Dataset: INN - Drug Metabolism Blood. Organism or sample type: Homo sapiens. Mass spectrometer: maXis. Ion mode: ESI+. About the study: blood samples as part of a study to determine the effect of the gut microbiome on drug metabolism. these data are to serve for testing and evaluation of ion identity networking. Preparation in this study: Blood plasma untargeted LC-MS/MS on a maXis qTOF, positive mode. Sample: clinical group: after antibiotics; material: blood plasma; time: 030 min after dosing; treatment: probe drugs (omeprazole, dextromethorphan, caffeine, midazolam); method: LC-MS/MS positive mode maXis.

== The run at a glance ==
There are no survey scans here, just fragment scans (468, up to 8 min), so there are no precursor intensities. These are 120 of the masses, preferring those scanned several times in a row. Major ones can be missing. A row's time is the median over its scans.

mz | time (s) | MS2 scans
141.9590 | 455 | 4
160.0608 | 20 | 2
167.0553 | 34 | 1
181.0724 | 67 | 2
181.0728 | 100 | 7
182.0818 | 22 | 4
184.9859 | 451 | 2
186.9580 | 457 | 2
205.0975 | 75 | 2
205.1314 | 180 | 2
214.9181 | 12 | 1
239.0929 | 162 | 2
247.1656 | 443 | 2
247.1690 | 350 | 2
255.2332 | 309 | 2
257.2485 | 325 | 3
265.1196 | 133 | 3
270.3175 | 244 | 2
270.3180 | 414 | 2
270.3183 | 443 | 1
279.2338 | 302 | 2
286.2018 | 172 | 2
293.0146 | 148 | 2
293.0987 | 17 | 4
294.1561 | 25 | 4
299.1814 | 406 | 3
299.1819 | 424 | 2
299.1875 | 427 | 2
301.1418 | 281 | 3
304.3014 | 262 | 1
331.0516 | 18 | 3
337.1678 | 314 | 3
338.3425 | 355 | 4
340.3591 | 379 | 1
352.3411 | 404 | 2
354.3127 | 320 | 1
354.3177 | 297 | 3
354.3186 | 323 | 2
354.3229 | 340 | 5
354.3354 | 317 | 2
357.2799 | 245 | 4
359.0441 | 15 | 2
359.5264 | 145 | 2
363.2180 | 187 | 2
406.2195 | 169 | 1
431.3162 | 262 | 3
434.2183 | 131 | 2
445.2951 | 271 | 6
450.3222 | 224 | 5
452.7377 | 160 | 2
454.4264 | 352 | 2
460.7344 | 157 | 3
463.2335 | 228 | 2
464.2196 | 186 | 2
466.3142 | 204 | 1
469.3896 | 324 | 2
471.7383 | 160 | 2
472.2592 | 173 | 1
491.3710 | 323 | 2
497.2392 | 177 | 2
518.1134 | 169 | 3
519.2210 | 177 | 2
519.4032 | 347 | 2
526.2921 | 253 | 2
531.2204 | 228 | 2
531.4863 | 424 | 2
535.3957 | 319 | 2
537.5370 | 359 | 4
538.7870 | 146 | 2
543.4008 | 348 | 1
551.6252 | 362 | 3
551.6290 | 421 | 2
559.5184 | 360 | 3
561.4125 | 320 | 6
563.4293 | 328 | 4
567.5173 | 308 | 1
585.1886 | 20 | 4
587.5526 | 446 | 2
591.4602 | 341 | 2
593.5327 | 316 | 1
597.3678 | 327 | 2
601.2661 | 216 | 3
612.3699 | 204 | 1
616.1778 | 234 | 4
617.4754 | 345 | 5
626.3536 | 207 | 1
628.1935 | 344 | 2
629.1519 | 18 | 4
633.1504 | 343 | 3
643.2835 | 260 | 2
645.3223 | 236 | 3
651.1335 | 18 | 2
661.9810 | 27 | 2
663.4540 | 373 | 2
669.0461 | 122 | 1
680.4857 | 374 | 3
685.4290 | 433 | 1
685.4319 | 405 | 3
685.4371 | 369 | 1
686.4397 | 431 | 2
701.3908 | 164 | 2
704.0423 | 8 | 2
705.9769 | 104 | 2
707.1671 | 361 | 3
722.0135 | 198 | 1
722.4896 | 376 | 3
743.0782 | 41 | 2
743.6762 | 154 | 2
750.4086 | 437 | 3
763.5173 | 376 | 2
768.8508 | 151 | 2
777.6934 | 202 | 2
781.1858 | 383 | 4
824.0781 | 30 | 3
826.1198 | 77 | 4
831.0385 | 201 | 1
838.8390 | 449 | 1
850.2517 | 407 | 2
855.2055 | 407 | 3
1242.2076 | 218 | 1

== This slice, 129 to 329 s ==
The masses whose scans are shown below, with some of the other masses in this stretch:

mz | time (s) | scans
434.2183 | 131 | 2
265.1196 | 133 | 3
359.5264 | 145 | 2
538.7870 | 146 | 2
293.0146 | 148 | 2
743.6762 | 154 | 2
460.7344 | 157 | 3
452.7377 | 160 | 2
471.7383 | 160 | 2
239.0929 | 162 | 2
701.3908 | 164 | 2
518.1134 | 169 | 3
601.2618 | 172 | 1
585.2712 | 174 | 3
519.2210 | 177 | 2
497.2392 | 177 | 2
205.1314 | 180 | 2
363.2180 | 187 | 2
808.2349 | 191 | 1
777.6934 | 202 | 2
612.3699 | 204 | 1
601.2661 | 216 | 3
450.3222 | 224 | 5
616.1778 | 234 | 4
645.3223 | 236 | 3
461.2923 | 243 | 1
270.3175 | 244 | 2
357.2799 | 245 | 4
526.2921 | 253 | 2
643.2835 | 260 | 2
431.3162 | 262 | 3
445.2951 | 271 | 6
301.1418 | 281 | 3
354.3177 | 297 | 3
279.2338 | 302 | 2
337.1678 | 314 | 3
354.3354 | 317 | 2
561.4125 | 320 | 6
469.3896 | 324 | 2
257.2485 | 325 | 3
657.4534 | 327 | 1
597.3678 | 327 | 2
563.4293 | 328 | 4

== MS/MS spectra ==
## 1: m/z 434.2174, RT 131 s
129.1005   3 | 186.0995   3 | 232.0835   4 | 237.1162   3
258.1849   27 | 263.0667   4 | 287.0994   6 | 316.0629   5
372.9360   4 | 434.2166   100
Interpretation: Tentatively dextrorphan O-glucuronide, CN1CCC23CCCCC2C1Cc1ccc(OC2OC(C(=O)O)C(O)C(O)C2O)cc13 or a related isomer (C23H31NO7, [M+H]+). (p = 0.62). Likely class: Morphinans. This scan alone may not settle the call.
Peak assignments: 434.2166 = C23H32NO7+ precursor | 258.1849 = C17H24NO+ | 232.0835 = C9H14NO6+

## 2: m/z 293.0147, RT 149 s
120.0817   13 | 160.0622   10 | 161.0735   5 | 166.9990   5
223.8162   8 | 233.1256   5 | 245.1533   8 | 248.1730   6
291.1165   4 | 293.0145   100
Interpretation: The ion is C9H10N4NaO2S2+. Another ion of the same compound would help confirm this.

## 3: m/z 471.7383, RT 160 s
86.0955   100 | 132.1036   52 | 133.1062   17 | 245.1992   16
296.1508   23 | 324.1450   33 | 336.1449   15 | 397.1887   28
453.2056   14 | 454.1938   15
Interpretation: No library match. No formula scored well. Small ions: 132.1036 C6H14NO2+, 86.0955 C5H12N+.

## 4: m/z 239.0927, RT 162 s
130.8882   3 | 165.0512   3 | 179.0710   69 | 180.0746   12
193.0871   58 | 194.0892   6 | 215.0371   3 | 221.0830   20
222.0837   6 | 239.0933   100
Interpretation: C12H15O5+; most likely C12H14O5 as [M+H]+. No structure assigned. This scan alone may not settle the call. (p = 0.90).
Peak assignments: 239.0933 = C12H15O5+ precursor | 221.0830 = C12H13O4+ (H2O lost) | 193.0871 = C11H13O3+ (CH2O2 lost) | 179.0710 = C10H11O3+ (C2H4O2 lost)
Chance of each structure for C12H14O5 [M+H]+: 0.19 3-carboxy-4-methyl-5-propylene-2-furanpropanoic acid, CC=Cc1oc(CCC(=O)O)c(C(=O)O)c1C | 0.04 3,4-dimethyl-5-carboxyethyl-2-furanacrylic acid, Cc1c(C=CC(=O)O)oc(CCC(=O)O)c1C | 0.77 other

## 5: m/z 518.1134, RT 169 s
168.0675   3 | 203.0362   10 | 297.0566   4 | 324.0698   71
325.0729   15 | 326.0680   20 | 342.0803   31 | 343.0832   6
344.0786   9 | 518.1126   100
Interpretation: Tentatively 1-hydroxymidazolam beta-glucuronide, O=C(O)C1OC(OCc2ncc3n2-c2ccc(Cl)cc2C(c2ccccc2F)=NC3)C(O)C(O)C1O or a related isomer (C24H21ClFN3O7, [M+H]+). (p = 0.67). Likely class: Benzodiazepines.
Peak assignments: 518.1126 = C24H22ClFN3O7+ precursor | 342.0803 = C18H14ClFN3O+

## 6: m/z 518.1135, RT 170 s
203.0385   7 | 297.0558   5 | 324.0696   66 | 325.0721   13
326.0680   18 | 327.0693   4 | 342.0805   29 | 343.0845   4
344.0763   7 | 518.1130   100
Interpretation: Tentatively 1-hydroxymidazolam beta-glucuronide, O=C(O)C1OC(OCc2ncc3n2-c2ccc(Cl)cc2C(c2ccccc2F)=NC3)C(O)C(O)C1O or a related isomer (C24H21ClFN3O7, [M+H]+). (p = 0.67). Likely class: Benzodiazepines.
Peak assignments: 518.1130 = C24H22ClFN3O7+ precursor | 342.0805 = C18H14ClFN3O+

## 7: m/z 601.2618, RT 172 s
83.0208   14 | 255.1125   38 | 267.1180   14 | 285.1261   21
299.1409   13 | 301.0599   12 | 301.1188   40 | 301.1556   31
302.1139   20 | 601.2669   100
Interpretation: C33H37N4O7+; most likely C33H36N4O7 as [M+H]+. No structure assigned. (p = 0.83). Likely class: Tetrapyrroles and derivatives. This scan alone may not settle the call.
Peak assignments: 601.2669 = C33H37N4O7+ precursor | 302.1139 = C15H16N3O4+ | 255.1125 = C15H15N2O2+

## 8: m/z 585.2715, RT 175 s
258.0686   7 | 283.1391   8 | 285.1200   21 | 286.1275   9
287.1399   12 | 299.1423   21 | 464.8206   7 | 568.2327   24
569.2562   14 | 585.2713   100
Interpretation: Tentative composition C33H37N4O6+. This scan alone may not settle the call. (p = 0.83).
Peak assignments: 585.2713 = C33H37N4O6+ precursor | 286.1275 = C13H20NO6+ | 285.1200 = C11H17N4O5+ | 283.1391 = C12H19N4O4+
Chance of each structure for C33H36N4O6 [M+H]+: 0.06 C=CC1=C(C)C(=O)NC1=Cc1[nH]c(Cc2[nH]c(C=C3NC(=O)C(C)=C3C=C)c(C)c2CCC(=O)O)c(CCC(=O)O)c1C | 0.03 C=Cc1c(Cc2[nH]c(C=C3NC(=O)C(CCC(=O)O)=C3C)c(C)c2C=C)[nH]c(C=C2NC(=O)C(CCC(=O)O)=C2C)c1C | 0.03 C=Cc1c(Cc2[nH]c(C=C3NC(=O)C(C)=C3CCC(=O)O)c(C)c2C=C)[nH]c(C=C2NC(=O)C(C)=C2CCC(=O)O)c1C | 0.88 other

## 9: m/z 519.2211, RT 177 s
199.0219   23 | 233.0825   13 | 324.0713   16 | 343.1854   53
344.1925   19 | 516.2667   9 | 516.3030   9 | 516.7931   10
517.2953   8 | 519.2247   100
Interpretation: Tentative composition C25H36NaO10+. (p = 0.72).
Peak assignments: 519.2247 = C25H36NaO10+ precursor | 343.1854 = C19H28NaO4+ | 233.0825 = C13H13O4+

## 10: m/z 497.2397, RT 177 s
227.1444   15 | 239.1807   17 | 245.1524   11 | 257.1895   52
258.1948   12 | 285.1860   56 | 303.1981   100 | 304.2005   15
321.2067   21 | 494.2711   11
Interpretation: C25H37O10+; most likely C25H36O10 as [M+H]+. No structure assigned. (p = 0.84).
Peak assignments: 321.2067 = C19H29O4+ | 303.1981 = C19H27O3+ | 285.1860 = C19H25O2+ | 257.1895 = C18H25O+ | 245.1524 = C16H21O2+ | 239.1807 = C18H23+ | 227.1444 = C16H19O+
Chance of each structure for C25H36O10 [M+H]+: 0.12 Atractyligenin 2-glucuronide, C=C1C2CCC3C4(C)CC(OC5OC(C(=O)O)C(O)C(O)C5O)CC(C(=O)O)C4CCC3(C2)C1O | 0.88 other

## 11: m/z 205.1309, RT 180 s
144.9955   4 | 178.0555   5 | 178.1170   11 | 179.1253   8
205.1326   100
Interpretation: The ion is C10H18N2NaO+. This scan alone may not settle the call.

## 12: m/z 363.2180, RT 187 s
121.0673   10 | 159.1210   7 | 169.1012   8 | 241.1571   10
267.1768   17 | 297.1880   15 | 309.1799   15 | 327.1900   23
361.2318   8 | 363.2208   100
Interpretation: The ion is C21H31O5+.

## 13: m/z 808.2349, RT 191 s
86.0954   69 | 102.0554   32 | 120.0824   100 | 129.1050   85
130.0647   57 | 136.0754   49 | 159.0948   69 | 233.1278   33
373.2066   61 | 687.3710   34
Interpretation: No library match. No formula scored well. Small ions: 102.0554 C4H8NO2+, 86.0954 C5H12N+.

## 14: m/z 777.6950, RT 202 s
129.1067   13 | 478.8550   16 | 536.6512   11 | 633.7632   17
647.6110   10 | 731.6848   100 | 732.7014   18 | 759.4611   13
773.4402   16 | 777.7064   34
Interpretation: The ion is C47H94NaO6+. This scan alone may not settle the call. (p = 0.90).
Peak assignments: 731.6848 = C46H92NaO4+ (CH2O2 lost)

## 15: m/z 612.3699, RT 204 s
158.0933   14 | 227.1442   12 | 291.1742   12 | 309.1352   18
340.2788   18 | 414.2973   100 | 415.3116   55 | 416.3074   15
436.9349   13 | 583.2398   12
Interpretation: C32H54NO10+; most likely C32H53NO10 as [M+H]+. No structure assigned. (p = 0.79). Likely class: Steroids and steroid derivatives. This scan alone may not settle the call.
Peak assignments: 309.1352 = C16H21O6+ | 291.1742 = C21H23O+ | 227.1442 = C16H19O+
Chance of each structure for C32H53NO10 [M+H]+: 0.06 CC(CCC(=O)NCC(=O)O)C1CCC2C3C(O)CC4CC(OC5OC(CO)C(O)C(O)C5O)CCC4(C)C3CCC12C (in silico) | 0.04 CC(CCC(=O)NCC(=O)O)C1CCC2C3CCC4CC(OC5OC(CO)C(O)C(O)C5O)CCC4(C)C3CC(O)C12C | 0.90 other

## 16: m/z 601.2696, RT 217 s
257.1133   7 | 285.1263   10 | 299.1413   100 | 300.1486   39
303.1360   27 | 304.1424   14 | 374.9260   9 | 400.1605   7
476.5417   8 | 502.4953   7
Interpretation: Tentative composition C33H37N4O7+. This scan alone may not settle the call. (p = 0.76).
Peak assignments: 300.1486 = C20H18N3+ | 257.1133 = C11H17N2O5+

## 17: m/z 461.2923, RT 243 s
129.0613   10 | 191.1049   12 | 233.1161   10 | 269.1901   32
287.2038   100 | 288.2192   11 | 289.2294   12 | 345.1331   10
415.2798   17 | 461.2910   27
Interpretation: Tentative composition C27H41O6+. This scan alone may not settle the call. (p = 0.75).
Peak assignments: 461.2910 = C27H41O6+ precursor | 415.2798 = C26H39O4+ (CH2O2 lost) | 287.2038 = C19H27O2+ | 269.1901 = C19H25O+ | 233.1161 = C14H17O3+ | 191.1049 = C12H15O2+

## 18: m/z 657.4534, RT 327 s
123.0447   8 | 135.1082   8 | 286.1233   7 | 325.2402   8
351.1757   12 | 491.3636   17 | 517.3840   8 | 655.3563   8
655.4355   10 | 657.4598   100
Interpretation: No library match. Tentative formulas, best first: C43H61O5+, score 0.09.

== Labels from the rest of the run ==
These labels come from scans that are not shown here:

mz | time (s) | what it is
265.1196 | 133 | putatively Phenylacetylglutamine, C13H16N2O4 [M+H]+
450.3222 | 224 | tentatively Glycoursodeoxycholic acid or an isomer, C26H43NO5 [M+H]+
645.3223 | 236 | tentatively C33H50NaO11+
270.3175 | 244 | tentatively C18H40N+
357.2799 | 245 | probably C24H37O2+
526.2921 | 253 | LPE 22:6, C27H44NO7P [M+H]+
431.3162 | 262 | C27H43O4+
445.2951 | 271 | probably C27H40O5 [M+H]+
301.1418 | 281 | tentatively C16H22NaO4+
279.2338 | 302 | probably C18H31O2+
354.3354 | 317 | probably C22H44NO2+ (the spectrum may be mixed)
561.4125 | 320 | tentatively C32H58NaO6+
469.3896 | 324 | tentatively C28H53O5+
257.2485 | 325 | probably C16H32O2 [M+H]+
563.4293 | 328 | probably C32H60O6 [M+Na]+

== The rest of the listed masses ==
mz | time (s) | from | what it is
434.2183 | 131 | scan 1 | tentatively dextrorphan O-glucuronide or an isomer, C23H31NO7 [M+H]+
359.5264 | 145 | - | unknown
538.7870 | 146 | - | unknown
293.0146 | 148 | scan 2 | probably C9H10N4NaO2S2+
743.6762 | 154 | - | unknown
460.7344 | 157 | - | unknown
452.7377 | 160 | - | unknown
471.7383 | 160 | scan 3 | unknown
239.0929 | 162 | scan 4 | probably C12H14O5 [M+H]+
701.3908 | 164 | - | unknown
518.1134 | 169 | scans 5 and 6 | tentatively 1-hydroxymidazolam beta-glucuronide or an isomer, C24H21ClFN3O7 [M+H]+
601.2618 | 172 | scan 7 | probably C33H36N4O7 [M+H]+
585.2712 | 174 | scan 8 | tentatively C33H37N4O6+
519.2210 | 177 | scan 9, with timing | probably [M+Na]+ of the molecule that gives 497.2392 (C25H36O10)
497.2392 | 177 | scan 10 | probably C25H36O10 [M+H]+
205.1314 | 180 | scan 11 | probably C10H18N2NaO+
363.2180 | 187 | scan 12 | probably C21H31O5+
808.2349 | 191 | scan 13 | unknown
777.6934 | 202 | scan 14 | probably C47H94NaO6+
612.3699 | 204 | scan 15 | probably C32H53NO10 [M+H]+
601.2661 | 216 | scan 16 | tentatively C33H37N4O7+
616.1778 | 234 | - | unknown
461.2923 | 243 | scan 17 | tentatively C27H41O6+
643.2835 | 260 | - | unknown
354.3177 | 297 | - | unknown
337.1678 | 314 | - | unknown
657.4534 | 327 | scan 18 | unknown
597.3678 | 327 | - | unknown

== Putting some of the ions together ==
- At 177 s, 2 masses probably come from one molecule, C25H36O10: 497.2392 [M+H]+ and 519.2210 [M+Na]+.